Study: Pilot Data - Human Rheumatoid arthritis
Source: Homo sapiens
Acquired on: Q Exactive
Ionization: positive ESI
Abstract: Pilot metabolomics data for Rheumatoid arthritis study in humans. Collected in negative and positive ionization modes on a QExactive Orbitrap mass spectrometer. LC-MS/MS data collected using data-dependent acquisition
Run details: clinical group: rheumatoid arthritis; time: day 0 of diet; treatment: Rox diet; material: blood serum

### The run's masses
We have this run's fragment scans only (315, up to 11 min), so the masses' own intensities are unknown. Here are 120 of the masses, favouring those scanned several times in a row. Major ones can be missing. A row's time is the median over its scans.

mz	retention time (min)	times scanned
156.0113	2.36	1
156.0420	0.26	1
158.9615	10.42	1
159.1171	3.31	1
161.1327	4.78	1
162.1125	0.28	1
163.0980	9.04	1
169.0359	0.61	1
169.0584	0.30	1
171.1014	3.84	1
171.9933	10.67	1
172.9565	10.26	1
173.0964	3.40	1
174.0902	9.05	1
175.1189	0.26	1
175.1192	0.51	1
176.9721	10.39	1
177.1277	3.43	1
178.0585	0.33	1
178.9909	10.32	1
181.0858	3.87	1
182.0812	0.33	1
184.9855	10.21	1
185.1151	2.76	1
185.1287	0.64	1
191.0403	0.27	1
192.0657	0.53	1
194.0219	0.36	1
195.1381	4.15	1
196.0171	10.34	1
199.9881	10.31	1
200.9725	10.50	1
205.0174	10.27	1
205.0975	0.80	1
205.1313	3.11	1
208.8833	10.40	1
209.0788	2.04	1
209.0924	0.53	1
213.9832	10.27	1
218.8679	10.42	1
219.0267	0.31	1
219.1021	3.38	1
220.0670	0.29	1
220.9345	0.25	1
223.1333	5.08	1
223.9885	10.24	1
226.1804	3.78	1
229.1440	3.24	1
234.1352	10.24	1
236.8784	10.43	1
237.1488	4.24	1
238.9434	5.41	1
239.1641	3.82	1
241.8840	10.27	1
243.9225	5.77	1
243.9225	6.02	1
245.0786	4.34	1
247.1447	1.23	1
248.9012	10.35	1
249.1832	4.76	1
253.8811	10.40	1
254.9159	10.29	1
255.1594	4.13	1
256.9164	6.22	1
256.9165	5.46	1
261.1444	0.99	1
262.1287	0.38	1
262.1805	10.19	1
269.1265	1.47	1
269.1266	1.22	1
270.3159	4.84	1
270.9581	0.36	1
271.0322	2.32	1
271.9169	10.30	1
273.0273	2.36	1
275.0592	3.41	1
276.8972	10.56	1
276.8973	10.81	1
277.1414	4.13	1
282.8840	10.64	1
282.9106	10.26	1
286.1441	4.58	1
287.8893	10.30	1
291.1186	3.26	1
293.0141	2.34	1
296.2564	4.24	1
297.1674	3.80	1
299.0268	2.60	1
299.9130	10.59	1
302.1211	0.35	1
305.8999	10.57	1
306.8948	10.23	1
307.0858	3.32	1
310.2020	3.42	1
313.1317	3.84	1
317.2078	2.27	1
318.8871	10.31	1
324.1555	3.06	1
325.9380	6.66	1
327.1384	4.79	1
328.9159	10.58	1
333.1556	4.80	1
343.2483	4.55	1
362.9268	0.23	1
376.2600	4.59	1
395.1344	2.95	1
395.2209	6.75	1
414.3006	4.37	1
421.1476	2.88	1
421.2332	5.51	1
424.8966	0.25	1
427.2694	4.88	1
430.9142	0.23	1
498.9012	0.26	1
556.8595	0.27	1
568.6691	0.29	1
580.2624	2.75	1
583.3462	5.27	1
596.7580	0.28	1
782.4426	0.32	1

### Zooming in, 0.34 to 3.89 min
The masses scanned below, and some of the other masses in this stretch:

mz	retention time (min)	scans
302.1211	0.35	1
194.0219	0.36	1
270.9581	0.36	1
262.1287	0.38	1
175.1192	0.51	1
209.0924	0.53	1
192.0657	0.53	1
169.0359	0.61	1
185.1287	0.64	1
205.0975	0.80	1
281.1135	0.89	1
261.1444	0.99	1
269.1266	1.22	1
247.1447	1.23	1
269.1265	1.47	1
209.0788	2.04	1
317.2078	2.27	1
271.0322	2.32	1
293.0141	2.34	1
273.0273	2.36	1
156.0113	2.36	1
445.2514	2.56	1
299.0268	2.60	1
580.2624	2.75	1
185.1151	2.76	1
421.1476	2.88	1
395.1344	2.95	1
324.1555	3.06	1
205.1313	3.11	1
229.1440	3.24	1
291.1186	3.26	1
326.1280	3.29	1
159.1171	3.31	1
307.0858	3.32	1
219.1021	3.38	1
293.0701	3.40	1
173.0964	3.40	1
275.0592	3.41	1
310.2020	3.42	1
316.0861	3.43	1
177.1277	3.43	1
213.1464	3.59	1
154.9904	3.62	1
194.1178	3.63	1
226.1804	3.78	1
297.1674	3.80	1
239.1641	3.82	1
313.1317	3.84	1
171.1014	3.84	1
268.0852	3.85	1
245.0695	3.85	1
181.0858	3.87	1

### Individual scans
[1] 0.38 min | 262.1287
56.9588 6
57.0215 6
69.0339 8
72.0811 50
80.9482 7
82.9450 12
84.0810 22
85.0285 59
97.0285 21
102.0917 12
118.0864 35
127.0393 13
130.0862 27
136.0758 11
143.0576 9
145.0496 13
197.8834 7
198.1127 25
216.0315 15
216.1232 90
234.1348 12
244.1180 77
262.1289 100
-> Composition C11H20NO6+; not identified further. Likely class: Carboxylic acids and derivatives.
Structure candidates for C11H21NO7 [M+H-H2O]+, most likely first: 0.08 N-(1-Deoxy-1-fructosyl)valine, CC(C)C(NCC1(O)OC(CO)C(O)C1O)C(=O)O; 0.04 CC(C)C(NCC(=O)C(O)C(O)C(O)CO)C(=O)O; 0.88 something else
Peak assignments: m/z 262.1289 C11H20NO6+ precursor; m/z 244.1180 C11H18NO5+ loss of H2O; m/z 234.1348 C10H20NO5+ loss of CO; m/z 216.1232 C10H18NO4+ loss of CH2O2; m/z 198.1127 C10H16NO3+ loss of CH2O2 + H2O; m/z 145.0496 C6H9O4+ loss of C5H11NO2; m/z 136.0758 C8H10NO+; m/z 130.0862 C6H12NO2+ loss of C5H8O4; m/z 127.0393 C6H7O3+ loss of C5H13NO3; m/z 118.0864 C5H12NO2+ loss of C6H8O4; m/z 102.0917 C5H12NO+ loss of C6H8O5; m/z 97.0285 C5H5O2+ loss of C6H15NO4; m/z 85.0285 C4H5O2+ loss of C7H15NO4; m/z 84.0810 C5H10N+ loss of C6H10O6; m/z 72.0811 C4H10N+ loss of C7H10O6; m/z 69.0339 C4H5O+ loss of C7H15NO5

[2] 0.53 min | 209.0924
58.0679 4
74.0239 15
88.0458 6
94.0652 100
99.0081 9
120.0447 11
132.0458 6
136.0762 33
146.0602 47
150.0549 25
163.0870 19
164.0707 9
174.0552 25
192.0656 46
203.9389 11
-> C10H12N2O3, seen as [M+H]+. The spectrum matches Kynurenine, Nc1ccccc1C(=O)CC(N)C(=O)O (MSI level 2).
Peak assignments: m/z 192.0656 C10H10NO3+ loss of NH3; m/z 174.0552 C10H8NO2+ loss of H2O + NH3; m/z 164.0707 C9H10NO2+ loss of CH3NO; m/z 163.0870 C9H11N2O+ loss of CH2O2; m/z 150.0549 C8H8NO2+ loss of C2H5NO; m/z 146.0602 C9H8NO+ loss of CH5NO2; m/z 136.0762 C8H10NO+ loss of C2H3NO2; m/z 120.0447 C7H6NO+ loss of C3H7NO2; m/z 99.0081 C4H3O3+ loss of C6H10N2; m/z 94.0652 C6H8N+ loss of C4H5NO3; m/z 74.0239 C2H4NO2+ loss of C8H9NO

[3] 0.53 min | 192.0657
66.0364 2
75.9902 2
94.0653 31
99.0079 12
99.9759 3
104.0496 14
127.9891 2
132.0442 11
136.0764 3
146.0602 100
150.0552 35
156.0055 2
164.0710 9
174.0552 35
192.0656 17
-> Comes out with scan 2, and the two masses fit one molecule, C10H12N2O3, as [M+H]+ there and [M+H-NH3]+ here. That would make the ion C10H10NO3+.
Peak assignments: m/z 192.0656 C10H10NO3+ precursor; m/z 174.0552 C10H8NO2+ loss of H2O; m/z 164.0710 C9H10NO2+ loss of CO; m/z 150.0552 C8H8NO2+ loss of C2H2O; m/z 146.0602 C9H8NO+ loss of CH2O2; m/z 132.0442 C8H6NO+ loss of C2H4O2; m/z 104.0496 C7H6N+ loss of C3H4O3; m/z 99.0079 C4H3O3+ loss of C6H7N; m/z 94.0653 C6H8N+ loss of C4H2O3

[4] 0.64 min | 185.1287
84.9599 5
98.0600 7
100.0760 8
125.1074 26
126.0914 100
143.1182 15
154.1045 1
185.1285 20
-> Composition C9H17N2O2+; not identified further. Likely class: Pyrrolidines.
Peak assignments: m/z 185.1285 C9H17N2O2+ precursor; m/z 143.1182 C7H15N2O+ loss of C2H2O; m/z 126.0914 C7H12NO+ loss of C2H5NO; m/z 125.1074 C7H13N2+ loss of C2H4O2; m/z 100.0760 C5H10NO+ loss of C4H7NO; m/z 98.0600 C5H8NO+ loss of C4H9NO

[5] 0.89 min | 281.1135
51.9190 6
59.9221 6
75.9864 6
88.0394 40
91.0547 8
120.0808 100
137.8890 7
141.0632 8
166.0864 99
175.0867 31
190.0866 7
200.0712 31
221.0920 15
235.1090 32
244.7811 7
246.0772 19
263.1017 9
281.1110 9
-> Asp-Phe, C13H16N2O5, [M+H]+, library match (level 2). SMILES NC(CC(=O)O)C(=O)NC(Cc1ccccc1)C(=O)O Regioisomers cannot be ruled out by MS2.
Peak assignments: m/z 281.1110 C13H17N2O5+ precursor; m/z 246.0772 C13H12NO4+ loss of H2O + NH3; m/z 221.0920 C11H13N2O3+ loss of C2H4O2; m/z 200.0712 C12H10NO2+; m/z 190.0866 C11H12NO2+ loss of C2H5NO3; m/z 175.0867 C10H11N2O+ loss of C3H6O4; m/z 166.0864 C9H12NO2+ loss of C4H5NO3; m/z 120.0808 C8H10N+ phenylalanine immonium; m/z 91.0547 C7H7+ benzyl/tropylium; m/z 88.0394 C3H6NO2+ loss of C10H11NO3

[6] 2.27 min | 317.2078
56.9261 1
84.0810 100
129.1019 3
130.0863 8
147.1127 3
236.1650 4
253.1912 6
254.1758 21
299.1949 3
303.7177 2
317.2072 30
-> Likely formula C15H28N2O5 ([M+H]+, ion C15H29N2O5+). Likely class: Carboxylic acids and derivatives.
Structure candidates for C15H28N2O5 [M+H]+, most likely first: 0.34 9-[[(5S)-5-amino-5-carboxypentyl]amino]-9-oxononanoic acid, NC(CCCCNC(=O)CCCCCCCC(=O)O)C(=O)O; 0.13 9-[[(1S)-5-amino-1-carboxypentyl]amino]-9-oxononanoic acid, NCCCCC(NC(=O)CCCCCCCC(=O)O)C(=O)O (in silico); 0.53 something else
Peak assignments: m/z 317.2072 C15H29N2O5+ precursor; m/z 254.1758 C14H24NO3+ loss of CH5NO2; m/z 253.1912 C14H25N2O2+ loss of CH2O2 + H2O; m/z 130.0863 C6H12NO2+ loss of C9H17NO3; m/z 84.0810 C5H10N+

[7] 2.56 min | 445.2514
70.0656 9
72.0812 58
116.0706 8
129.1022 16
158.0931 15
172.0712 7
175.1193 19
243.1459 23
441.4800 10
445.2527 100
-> Likely formula C17H32N8O6 ([M+H]+, ion C17H33N8O6+).
Peak assignments: m/z 445.2527 C17H33N8O6+ precursor; m/z 243.1459 C10H19N4O3+; m/z 175.1193 C6H15N4O2+; m/z 172.0712 C6H10N3O3+; m/z 158.0931 C6H12N3O2+; m/z 129.1022 C6H13N2O+; m/z 116.0706 C5H10NO2+; m/z 72.0812 C4H10N+; m/z 70.0656 C4H8N+

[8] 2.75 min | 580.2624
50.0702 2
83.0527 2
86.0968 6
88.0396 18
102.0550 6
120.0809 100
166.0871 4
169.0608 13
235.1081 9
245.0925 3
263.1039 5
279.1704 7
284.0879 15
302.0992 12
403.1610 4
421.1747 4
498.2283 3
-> Likely formula C26H37N5O10 ([M+H]+, ion C26H38N5O10+).
Structure candidates for C26H37N5O10 [M+H]+, most likely first: 0.06 CC(C)CC(NC(=O)C(Cc1ccccc1)NC(=O)C(CC(=O)O)NC(=O)CNC(=O)C(N)CCC(=O)O)C(=O)O (in silico); 0.04 CCC(C)C(NC(=O)C(Cc1ccccc1)NC(=O)C(CC(=O)O)NC(=O)CNC(=O)C(N)CCC(=O)O)C(=O)O (in silico); 0.90 something else
Peak assignments: m/z 302.0992 C11H16N3O7+; m/z 284.0879 C11H14N3O6+; m/z 279.1704 C15H23N2O3+; m/z 263.1039 C13H15N2O4+; m/z 235.1081 C12H15N2O3+; m/z 169.0608 C7H9N2O3+; m/z 120.0809 C8H10N+; m/z 102.0550 C4H8NO2+; m/z 88.0396 C3H6NO2+; m/z 86.0968 C5H12N+

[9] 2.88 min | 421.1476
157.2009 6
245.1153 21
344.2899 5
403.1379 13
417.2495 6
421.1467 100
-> Composition C19H26NaO9+; not identified further.
Structure candidates for C19H26O9 [M+Na]+, most likely first: 0.10 COc1ccc(CCC(=O)C(C)(C)OC2OC(C(=O)O)C(O)C(O)C2O)cc1; 0.07 COc1ccc(CCC(=O)C(C)COC2OC(C(=O)O)C(O)C(O)C2O)cc1; 0.03 O=C(O)CCCCCCc1ccc(OC2OC(C(=O)O)C(O)C(O)C2O)cc1 (in silico); 0.80 something else
Peak assignments: m/z 421.1467 C19H26NaO9+ precursor; m/z 403.1379 C19H24NaO8+ loss of H2O; m/z 245.1153 C13H18NaO3+ loss of C6H8O6

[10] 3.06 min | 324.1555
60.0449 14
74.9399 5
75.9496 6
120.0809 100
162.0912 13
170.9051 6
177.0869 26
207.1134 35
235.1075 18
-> Likely Phe-Ser-Ala, CC(NC(=O)C(CO)NC(=O)C(N)Cc1ccccc1)C(=O)O or a close isomer (C15H21N3O5, [M+H]+).
Peak assignments: m/z 235.1075 C12H15N2O3+ loss of C3H7NO2; m/z 207.1134 C11H15N2O2+ loss of C4H7NO3; m/z 177.0869 C6H13N2O4+ loss of C9H9NO; m/z 162.0912 C10H12NO+ loss of C5H10N2O4; m/z 120.0809 C8H10N+; m/z 60.0449 C2H6NO+

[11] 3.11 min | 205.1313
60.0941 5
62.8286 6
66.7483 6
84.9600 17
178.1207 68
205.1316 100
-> Tentative composition C10H18N2NaO+. A better scan would help confirm this.
Peak assignments: m/z 205.1316 C10H18N2NaO+ precursor; m/z 178.1207 C9H17NNaO+ loss of HCN

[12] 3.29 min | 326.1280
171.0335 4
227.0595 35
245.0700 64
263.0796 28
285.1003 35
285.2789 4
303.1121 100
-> Reads as metal adduct ion.

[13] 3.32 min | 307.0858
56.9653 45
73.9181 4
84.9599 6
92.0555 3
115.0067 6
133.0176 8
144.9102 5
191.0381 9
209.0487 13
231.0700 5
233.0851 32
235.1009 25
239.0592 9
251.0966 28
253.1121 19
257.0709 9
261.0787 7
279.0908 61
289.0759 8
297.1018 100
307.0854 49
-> Reads as calcium adduct ion (CaC14H19O5+).

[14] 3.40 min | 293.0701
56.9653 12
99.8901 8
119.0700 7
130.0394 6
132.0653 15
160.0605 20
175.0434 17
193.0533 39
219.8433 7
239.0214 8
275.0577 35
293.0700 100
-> Small ions: 119.0700 C5H11O3+. Formula: undetermined. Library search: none.

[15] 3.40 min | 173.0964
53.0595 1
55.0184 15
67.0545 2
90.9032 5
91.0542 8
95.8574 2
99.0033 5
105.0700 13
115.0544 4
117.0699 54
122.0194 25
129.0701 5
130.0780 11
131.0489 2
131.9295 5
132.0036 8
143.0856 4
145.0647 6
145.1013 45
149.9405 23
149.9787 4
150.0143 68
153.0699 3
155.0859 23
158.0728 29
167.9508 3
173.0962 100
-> Composition C12H13O+; not identified further. Possibly formed in the source.
Peak assignments: m/z 173.0962 C12H13O+ precursor; m/z 158.0728 C11H10O+•; m/z 155.0859 C12H11+ loss of H2O; m/z 145.1013 C11H13+ loss of CO; m/z 145.0647 C10H9O+ loss of C2H4; m/z 143.0856 C11H11+ loss of CH2O; m/z 130.0780 C10H10+•; m/z 129.0701 C10H9+ loss of C2H4O; m/z 117.0699 C9H9+ loss of C3H4O; m/z 115.0544 C9H7+ loss of C3H6O; m/z 105.0700 C8H9+ loss of C4H4O; m/z 91.0542 C7H7+ loss of C5H6O; m/z 55.0184 C3H3O+ loss of C9H10

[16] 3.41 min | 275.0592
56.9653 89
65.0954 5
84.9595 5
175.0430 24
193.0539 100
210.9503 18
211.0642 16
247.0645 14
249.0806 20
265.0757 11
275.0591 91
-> Reads as calcium adduct ion (CaC13H15O4+).

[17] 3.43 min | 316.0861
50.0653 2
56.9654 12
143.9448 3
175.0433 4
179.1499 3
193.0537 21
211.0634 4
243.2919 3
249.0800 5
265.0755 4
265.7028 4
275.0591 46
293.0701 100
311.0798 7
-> Reads as calcium adduct ion (CaC15H18NO4+).

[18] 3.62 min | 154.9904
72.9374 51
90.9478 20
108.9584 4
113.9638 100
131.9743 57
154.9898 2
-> Reads as inorganic or metal-containing ion.

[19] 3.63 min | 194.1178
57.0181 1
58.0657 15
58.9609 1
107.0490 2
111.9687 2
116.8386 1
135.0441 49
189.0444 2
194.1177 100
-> [M]+ of C11H16NO2; best candidate, uncertain: (4-carboxyphenyl)methyl-trimethylazanium, C[N+](C)(C)Cc1ccc(C(=O)O)cc1.
Structure candidates for C11H16NO2 [M]+, most likely first: 0.58 (4-carboxyphenyl)methyl-trimethylazanium, C[N+](C)(C)Cc1ccc(C(=O)O)cc1; 0.06 (3-carboxyphenyl)methyl-trimethylazanium, C[N+](C)(C)Cc1cccc(C(=O)O)c1; 0.36 something else
Peak assignments: m/z 194.1177 C11H16NO2+ precursor; m/z 135.0441 C8H7O2+ loss of C3H9N; m/z 58.0657 C3H8N+ loss of C8H8O2

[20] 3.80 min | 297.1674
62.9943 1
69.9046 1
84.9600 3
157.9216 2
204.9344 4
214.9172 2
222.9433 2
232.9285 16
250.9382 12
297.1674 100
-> Reads as inorganic or metal-containing ion.

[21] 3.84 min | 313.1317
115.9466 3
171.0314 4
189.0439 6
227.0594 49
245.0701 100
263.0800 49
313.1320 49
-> Reads as metal adduct ion.

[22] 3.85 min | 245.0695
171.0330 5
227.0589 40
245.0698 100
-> Reads as metal adduct ion. A better scan would help confirm this.

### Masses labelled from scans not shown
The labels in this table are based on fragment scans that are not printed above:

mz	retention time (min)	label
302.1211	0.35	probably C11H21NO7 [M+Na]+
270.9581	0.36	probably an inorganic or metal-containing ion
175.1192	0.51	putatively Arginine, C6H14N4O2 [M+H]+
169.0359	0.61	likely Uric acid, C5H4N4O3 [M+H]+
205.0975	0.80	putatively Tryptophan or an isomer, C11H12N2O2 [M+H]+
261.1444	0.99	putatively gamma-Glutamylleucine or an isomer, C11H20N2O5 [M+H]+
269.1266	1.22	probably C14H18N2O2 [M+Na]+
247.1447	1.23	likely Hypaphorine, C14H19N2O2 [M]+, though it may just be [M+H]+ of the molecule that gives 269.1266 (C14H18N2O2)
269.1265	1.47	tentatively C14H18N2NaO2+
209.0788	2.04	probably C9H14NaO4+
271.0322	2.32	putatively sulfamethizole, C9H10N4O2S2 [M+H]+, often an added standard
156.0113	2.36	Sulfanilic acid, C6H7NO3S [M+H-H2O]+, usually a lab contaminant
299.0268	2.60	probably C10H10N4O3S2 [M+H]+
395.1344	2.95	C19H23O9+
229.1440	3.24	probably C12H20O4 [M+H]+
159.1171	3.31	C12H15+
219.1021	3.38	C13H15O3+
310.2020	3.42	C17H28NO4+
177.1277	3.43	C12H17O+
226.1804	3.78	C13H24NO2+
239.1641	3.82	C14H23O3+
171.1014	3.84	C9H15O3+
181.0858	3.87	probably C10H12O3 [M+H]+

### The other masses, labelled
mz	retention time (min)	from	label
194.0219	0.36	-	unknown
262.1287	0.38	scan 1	C11H20NO6+
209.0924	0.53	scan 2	putatively Kynurenine, C10H12N2O3 [M+H]+
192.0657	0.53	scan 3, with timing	probably [M+H-NH3]+ of the molecule that gives 209.0924 (putatively Kynurenine)
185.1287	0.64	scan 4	C9H17N2O2+
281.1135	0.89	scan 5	putatively Asp-Phe, C13H16N2O5 [M+H]+
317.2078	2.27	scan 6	probably C15H28N2O5 [M+H]+
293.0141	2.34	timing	probably [M+Na]+ of the molecule that gives 271.0322 (putatively sulfamethizole), often an added standard
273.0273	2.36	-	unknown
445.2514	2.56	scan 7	probably C17H32N8O6 [M+H]+
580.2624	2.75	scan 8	probably C26H37N5O10 [M+H]+
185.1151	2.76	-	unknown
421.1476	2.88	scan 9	C19H26NaO9+
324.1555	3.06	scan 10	likely Phe-Ser-Ala or an isomer, C15H21N3O5 [M+H]+
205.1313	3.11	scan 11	tentatively C10H18N2NaO+
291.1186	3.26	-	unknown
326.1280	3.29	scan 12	probably a metal adduct ion
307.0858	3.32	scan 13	probably a calcium adduct ion
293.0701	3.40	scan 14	unknown
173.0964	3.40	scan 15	C12H13O+
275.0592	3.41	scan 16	probably a calcium adduct ion
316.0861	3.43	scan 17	probably a calcium adduct ion
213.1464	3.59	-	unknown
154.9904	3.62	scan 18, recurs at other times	probably an inorganic or metal-containing ion (perhaps background, or a peak's tail)
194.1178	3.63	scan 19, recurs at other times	tentatively (4-carboxyphenyl)methyl-trimethylazanium, C11H16NO2 [M]+, usually a lab contaminant (perhaps background, or a peak's tail)
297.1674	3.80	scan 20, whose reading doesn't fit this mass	unknown
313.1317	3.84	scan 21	probably a metal adduct ion
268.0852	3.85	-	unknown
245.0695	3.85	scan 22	probably a metal adduct ion

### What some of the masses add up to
- At 0.53 min, 2 masses probably come from one molecule, putatively Kynurenine (C10H12N2O3): 209.0924 [M+H]+ and 192.0657 [M+H-NH3]+.
- At 2.32 min, 2 masses probably come from one molecule, putatively sulfamethizole (C9H10N4O2S2), often an added standard: 271.0322 [M+H]+ and 293.0141 [M+Na]+.